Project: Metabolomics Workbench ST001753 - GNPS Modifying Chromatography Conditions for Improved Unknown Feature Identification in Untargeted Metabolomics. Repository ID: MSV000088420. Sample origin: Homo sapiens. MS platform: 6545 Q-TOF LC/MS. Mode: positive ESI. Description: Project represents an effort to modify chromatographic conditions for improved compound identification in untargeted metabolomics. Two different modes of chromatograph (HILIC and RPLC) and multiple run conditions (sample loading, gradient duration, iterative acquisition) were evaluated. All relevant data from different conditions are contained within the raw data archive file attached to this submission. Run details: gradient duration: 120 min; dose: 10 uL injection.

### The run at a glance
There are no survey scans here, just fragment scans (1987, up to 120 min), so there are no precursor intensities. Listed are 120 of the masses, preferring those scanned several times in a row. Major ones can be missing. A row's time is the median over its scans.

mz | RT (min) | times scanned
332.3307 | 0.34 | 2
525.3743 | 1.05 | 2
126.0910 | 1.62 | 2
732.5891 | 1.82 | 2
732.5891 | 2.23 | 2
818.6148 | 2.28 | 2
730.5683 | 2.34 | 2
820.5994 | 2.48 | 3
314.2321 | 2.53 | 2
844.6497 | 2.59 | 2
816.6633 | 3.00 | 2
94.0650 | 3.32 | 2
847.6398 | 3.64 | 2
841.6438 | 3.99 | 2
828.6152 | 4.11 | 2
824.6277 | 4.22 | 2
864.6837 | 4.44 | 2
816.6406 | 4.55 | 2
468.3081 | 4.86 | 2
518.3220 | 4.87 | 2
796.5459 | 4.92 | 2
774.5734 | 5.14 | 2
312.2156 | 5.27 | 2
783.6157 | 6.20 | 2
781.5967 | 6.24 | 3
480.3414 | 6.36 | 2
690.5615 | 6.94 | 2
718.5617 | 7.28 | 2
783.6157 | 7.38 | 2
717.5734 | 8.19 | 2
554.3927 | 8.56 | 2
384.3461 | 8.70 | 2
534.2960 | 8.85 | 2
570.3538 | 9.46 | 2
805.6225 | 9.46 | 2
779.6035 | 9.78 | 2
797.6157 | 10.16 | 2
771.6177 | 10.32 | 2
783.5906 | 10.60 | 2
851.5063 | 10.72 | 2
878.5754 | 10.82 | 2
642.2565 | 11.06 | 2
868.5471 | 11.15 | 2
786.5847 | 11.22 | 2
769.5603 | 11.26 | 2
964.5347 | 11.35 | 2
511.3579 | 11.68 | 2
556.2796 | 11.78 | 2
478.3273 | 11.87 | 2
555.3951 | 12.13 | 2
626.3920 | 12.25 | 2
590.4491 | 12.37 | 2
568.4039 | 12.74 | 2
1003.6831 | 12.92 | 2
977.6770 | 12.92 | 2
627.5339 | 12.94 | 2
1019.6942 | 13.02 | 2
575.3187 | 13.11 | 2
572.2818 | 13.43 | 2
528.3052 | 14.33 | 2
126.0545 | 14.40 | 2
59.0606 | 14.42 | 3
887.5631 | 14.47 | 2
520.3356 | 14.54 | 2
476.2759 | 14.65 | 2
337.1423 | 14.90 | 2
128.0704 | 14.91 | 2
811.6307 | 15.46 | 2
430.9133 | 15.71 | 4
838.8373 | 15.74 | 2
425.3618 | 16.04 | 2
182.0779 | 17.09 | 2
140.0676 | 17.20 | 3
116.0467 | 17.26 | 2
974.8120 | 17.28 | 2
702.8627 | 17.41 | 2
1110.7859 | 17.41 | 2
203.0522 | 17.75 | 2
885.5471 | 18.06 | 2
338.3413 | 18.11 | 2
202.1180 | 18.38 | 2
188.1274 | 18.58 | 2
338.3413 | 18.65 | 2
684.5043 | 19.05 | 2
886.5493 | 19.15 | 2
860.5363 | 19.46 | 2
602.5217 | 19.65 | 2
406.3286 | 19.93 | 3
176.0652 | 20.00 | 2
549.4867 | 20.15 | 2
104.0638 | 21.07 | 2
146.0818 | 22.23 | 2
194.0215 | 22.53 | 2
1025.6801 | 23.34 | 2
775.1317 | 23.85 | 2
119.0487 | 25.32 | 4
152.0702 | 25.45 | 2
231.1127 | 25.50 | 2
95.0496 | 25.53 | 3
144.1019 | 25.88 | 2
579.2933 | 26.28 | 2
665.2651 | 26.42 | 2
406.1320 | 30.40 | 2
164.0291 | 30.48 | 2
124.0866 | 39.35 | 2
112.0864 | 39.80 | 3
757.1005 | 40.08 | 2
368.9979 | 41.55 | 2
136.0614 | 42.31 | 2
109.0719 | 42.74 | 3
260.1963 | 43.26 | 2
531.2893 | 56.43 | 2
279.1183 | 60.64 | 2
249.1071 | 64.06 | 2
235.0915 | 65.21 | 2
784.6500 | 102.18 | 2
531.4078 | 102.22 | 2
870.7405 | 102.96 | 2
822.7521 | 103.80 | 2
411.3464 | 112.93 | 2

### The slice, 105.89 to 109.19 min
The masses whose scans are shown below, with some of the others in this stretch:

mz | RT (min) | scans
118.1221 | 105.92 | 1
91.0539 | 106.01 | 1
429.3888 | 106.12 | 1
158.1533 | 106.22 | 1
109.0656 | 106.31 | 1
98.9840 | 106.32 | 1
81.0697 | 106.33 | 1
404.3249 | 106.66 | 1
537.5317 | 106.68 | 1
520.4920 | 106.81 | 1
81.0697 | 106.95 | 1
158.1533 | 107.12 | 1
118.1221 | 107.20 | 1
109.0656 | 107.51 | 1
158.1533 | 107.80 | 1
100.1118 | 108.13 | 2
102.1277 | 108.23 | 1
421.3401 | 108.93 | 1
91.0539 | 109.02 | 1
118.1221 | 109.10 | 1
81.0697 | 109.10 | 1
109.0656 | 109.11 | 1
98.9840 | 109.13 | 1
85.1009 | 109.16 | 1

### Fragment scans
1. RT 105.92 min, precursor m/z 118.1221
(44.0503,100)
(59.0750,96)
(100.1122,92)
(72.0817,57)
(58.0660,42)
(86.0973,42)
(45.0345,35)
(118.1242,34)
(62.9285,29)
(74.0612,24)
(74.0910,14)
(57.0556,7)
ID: [M+H]+ of C6H15NO, probably N,N-Diethylethanolamine, CCN(CC)CCO. Confidence 0.77. Likely class: Organonitrogen compounds.
Peak formulas, by exact mass:
44.0503: C2H6N+ (loss of C4H10O)
45.0345: C2H5O+ (loss of C4H11N)
58.0660: C3H8N+ (loss of C3H8O)
72.0817: C4H10N+ (loss of C2H6O)
86.0973: C5H12N+ (loss of CH4O)
100.1122: C6H14N+ (loss of H2O)
Chance of each structure for C6H15NO [M+H]+:
77% N,N-Diethylethanolamine, CCN(CC)CCO
23% none of these

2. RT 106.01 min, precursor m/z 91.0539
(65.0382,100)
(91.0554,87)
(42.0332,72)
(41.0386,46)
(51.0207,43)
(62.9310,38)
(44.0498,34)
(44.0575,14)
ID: Ion formula probably C7H7+.

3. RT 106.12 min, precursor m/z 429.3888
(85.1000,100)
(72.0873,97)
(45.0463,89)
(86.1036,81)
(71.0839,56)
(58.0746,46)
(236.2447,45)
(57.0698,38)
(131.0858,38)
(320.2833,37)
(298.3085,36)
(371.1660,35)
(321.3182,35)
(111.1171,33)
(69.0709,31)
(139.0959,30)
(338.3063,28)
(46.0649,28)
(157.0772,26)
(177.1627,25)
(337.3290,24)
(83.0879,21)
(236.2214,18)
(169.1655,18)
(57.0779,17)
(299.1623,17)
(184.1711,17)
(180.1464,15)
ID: Small ions: 131.0858 C10H11+, 111.1171 C8H15+, 69.0709 C5H9+, 57.0698 C4H9+, 46.0649 C2H8N+.

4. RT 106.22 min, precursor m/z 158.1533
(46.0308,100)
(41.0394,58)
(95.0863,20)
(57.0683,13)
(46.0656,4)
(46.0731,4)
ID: Small ions: 41.0394 C3H5+.

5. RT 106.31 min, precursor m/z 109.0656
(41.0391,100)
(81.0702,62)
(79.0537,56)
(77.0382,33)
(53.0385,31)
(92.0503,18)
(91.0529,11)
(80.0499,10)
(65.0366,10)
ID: C7H9O+; most likely C7H8O as [M+H]+. No structure assigned. Confidence 0.80.
Peak formulas, by exact mass:
41.0391: C3H5+ (loss of C4H4O)
53.0385: C4H5+ (loss of C3H4O)
77.0382: C6H5+ (loss of CH4O)
79.0537: C6H7+ (loss of CH2O)
81.0702: C6H9+ (loss of CO)

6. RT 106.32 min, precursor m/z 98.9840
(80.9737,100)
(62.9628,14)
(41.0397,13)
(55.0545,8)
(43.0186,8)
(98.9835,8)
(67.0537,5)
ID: Ion formula probably C2H4KO2+. Confidence 0.65.
Peak formulas, by exact mass:
43.0186: C2H3O+ (loss of HKO)
62.9628: C2K+ (loss of 2 H2O)
80.9737: C2H2KO+ (loss of H2O)
98.9835: C2H4KO2+ precursor
Chance of each structure for C2H4O2 [M+K]+:
27% acetate, CC(=O)O
73% none of these

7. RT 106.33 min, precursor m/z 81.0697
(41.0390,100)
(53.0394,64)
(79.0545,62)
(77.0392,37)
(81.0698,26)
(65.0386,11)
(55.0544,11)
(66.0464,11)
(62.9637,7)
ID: Ion formula probably C6H9+. Confidence 0.73.
Peak formulas, by exact mass:
41.0390: C3H5+ (loss of C3H4)
53.0394: C4H5+ (loss of C2H4)
55.0544: C4H7+ (loss of C2H2)
65.0386: C5H5+ (loss of CH4)
81.0698: C6H9+ precursor

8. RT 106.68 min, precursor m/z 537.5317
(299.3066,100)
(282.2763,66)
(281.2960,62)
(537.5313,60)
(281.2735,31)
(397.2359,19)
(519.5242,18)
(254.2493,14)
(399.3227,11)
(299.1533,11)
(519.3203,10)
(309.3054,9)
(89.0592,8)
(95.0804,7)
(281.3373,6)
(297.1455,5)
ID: Mass differences fit H2O to 519.5242. Small ions: 89.0592 C4H9O2+.

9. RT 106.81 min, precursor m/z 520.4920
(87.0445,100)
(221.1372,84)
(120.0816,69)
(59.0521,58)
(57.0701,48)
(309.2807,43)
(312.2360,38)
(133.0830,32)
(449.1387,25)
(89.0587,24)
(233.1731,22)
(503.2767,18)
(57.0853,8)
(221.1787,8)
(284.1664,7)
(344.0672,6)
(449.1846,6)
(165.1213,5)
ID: Small ions: 120.0816 C8H10N+, 89.0587 C4H9O2+, 87.0445 C4H7O2+, 57.0701 C4H9+.

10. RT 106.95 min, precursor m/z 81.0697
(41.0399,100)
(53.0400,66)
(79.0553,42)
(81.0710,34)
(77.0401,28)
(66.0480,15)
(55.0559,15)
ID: Ion formula C6H9+; adduct and structure open. May be an in-source fragment.

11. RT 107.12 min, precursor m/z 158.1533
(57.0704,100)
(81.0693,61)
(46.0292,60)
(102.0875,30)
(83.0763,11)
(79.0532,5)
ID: C9H20NO+; most likely C9H19NO as [M+H]+. No structure assigned. Confidence 0.94.
Peak formulas, by exact mass:
46.0292: CH4NO+ (loss of C8H16)
57.0704: C4H9+ (loss of C5H11NO)
79.0532: C6H7+
81.0693: C6H9+

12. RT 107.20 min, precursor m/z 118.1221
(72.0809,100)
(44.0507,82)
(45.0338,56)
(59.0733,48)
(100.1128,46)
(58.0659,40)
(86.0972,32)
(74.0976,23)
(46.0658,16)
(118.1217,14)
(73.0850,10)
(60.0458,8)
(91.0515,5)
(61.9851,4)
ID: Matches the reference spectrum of N,N-Diethylethanolamine. Formula C6H15NO, ion [M+H]+, structure CCN(CC)CCO. Compound class: Organic nitrogen compounds / Organonitrogen compounds.
Peak formulas, by exact mass:
45.0338: C2H5O+ (loss of C4H11N)
46.0658: C2H8N+ (loss of C4H8O)
58.0659: C3H8N+ (loss of C3H8O)
72.0809: C4H10N+ (loss of C2H6O)
100.1128: C6H14N+ (loss of H2O)
118.1217: C6H16NO+ precursor

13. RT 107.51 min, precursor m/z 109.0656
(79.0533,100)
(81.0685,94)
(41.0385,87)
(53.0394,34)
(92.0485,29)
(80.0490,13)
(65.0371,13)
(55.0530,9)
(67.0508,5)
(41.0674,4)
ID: Small ions: 53.0394 C4H5+, 41.0385 C3H5+.

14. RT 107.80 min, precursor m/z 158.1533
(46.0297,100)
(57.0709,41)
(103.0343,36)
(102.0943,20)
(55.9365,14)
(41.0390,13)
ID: C9H20NO+; most likely C9H19NO as [M+H]+. No structure assigned. Confidence 0.96. Likely class: Carboxylic acids and derivatives.
Peak formulas, by exact mass:
41.0390: C3H5+ (loss of C6H15NO)
46.0297: CH4NO+ (loss of C8H16)
57.0709: C4H9+ (loss of C5H11NO)

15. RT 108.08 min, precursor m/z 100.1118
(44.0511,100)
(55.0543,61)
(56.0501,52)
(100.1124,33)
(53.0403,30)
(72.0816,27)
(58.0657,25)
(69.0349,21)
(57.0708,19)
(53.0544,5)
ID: C6H14N+; most likely C6H13N as [M+H]+. No structure assigned. Confidence 0.81.
Peak formulas, by exact mass:
55.0543: C4H7+ (loss of C2H7N)
56.0501: C3H6N+ (loss of C3H8)
57.0708: C4H9+ (loss of C2H5N)
58.0657: C3H8N+ (loss of C3H6)
72.0816: C4H10N+ (loss of C2H4)
100.1124: C6H14N+ precursor

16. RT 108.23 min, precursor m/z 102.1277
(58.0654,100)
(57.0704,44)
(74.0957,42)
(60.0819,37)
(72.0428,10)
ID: C6H16N+; most likely C6H15N as [M+H]+. No structure assigned. Confidence 0.95.
Peak formulas, by exact mass:
57.0704: C4H9+ (loss of C2H7N)
58.0654: C3H8N+ (loss of C3H8)
74.0957: C4H12N+ (loss of C2H4)
Chance of each structure for C6H15N [M+H]+:
37% N-propan-2-ylpropan-1-amine, CCCNC(C)C
16% methanidyl(3-methylbutyl)azanium, [CH2-][NH2+]CCC(C)C
7% Triethylamine, CCN(CC)CC
40% none of these

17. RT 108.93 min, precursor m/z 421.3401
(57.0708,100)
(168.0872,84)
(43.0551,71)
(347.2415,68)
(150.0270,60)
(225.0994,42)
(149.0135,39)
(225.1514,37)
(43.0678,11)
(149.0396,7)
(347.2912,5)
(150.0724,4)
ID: Small ions: 57.0708 C4H9+, 43.0551 C3H7+.

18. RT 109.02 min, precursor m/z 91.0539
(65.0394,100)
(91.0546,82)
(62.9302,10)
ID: Ion formula C7H7+; adduct and structure open. Confidence 0.91.
Peak formulas, by exact mass:
65.0394: C5H5+ (loss of C2H2)
91.0546: C7H7+ precursor

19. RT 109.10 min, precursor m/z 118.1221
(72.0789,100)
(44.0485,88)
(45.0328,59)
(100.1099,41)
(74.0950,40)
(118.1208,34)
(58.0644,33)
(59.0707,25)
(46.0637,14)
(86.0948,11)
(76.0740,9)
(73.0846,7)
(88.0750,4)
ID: [M+H]+ of N,N-Diethylethanolamine (C6H15NO); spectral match. C(O)CN(CC)CC Regioisomers cannot be ruled out by MS2. Compound class: Organic nitrogen compounds / Organonitrogen compounds.
Peak formulas, by exact mass:
44.0485: C2H6N+ (loss of C4H10O)
45.0328: C2H5O+ (loss of C4H11N)
58.0644: C3H8N+ (loss of C3H8O)

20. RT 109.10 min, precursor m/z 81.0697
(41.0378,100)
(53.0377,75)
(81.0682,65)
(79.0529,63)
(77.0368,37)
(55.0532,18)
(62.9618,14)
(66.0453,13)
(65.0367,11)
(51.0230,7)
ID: Possibly a dimer of the ion at 41.0378. Mass differences fit C2H4 to 53.0377. Small ions: 55.0532 C4H7+, 51.0230 C4H3+, 41.0378 C3H5+.

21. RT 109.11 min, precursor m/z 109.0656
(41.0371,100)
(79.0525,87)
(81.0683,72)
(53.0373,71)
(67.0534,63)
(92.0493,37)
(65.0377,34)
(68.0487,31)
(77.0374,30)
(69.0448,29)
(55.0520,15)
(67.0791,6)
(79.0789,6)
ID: Unassigned.

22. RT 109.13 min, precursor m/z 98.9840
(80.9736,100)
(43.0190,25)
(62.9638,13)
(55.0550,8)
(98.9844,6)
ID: Mass differences fit H2O to 80.9736, 2 H2O to 62.9638.

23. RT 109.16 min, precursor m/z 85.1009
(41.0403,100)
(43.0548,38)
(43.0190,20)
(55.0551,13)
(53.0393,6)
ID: Ion formula probably C6H13+. May be an in-source fragment. Much of the strong signal is not assigned to this ion.

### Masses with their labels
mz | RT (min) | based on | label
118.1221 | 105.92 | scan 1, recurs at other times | likely N,N-Diethylethanolamine, C6H15NO [M+H]+, usually a lab contaminant (perhaps background, or a peak's tail)
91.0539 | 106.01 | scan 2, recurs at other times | tentatively C7H7+ (perhaps background, or a peak's tail)
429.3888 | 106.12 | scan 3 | not assigned
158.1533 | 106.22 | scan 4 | not assigned
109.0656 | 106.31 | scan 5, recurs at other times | probably C7H8O [M+H]+ (perhaps background, or a peak's tail)
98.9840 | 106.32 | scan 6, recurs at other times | tentatively C2H4KO2+ (perhaps background, or a peak's tail)
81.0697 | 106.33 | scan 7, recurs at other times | tentatively C6H9+ (perhaps background, or a peak's tail)
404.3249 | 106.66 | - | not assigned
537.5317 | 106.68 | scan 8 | not assigned
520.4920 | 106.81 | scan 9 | not assigned
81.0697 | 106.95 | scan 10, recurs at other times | probably C6H9+ (perhaps background, or a peak's tail)
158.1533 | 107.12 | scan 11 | probably C9H19NO [M+H]+
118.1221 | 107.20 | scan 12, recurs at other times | putatively N,N-Diethylethanolamine, C6H15NO [M+H]+, usually a lab contaminant (perhaps background, or a peak's tail)
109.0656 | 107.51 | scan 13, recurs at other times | not assigned (perhaps background, or a peak's tail)
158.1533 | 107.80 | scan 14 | probably C9H19NO [M+H]+
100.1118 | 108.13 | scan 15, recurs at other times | probably C6H13N [M+H]+ (perhaps background, or a peak's tail)
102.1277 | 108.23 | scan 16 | probably C6H15N [M+H]+
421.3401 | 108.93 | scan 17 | not assigned
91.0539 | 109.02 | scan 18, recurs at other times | C7H7+ (perhaps background, or a peak's tail)
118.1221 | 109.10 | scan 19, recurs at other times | putatively N,N-Diethylethanolamine, C6H15NO [M+H]+, usually a lab contaminant (perhaps background, or a peak's tail)
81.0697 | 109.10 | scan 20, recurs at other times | not assigned (perhaps background, or a peak's tail)
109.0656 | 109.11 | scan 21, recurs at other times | not assigned (perhaps background, or a peak's tail)
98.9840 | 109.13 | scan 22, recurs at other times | not assigned (perhaps background, or a peak's tail)
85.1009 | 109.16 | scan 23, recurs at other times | tentatively C6H13+ (the spectrum may be mixed) (perhaps background, or a peak's tail)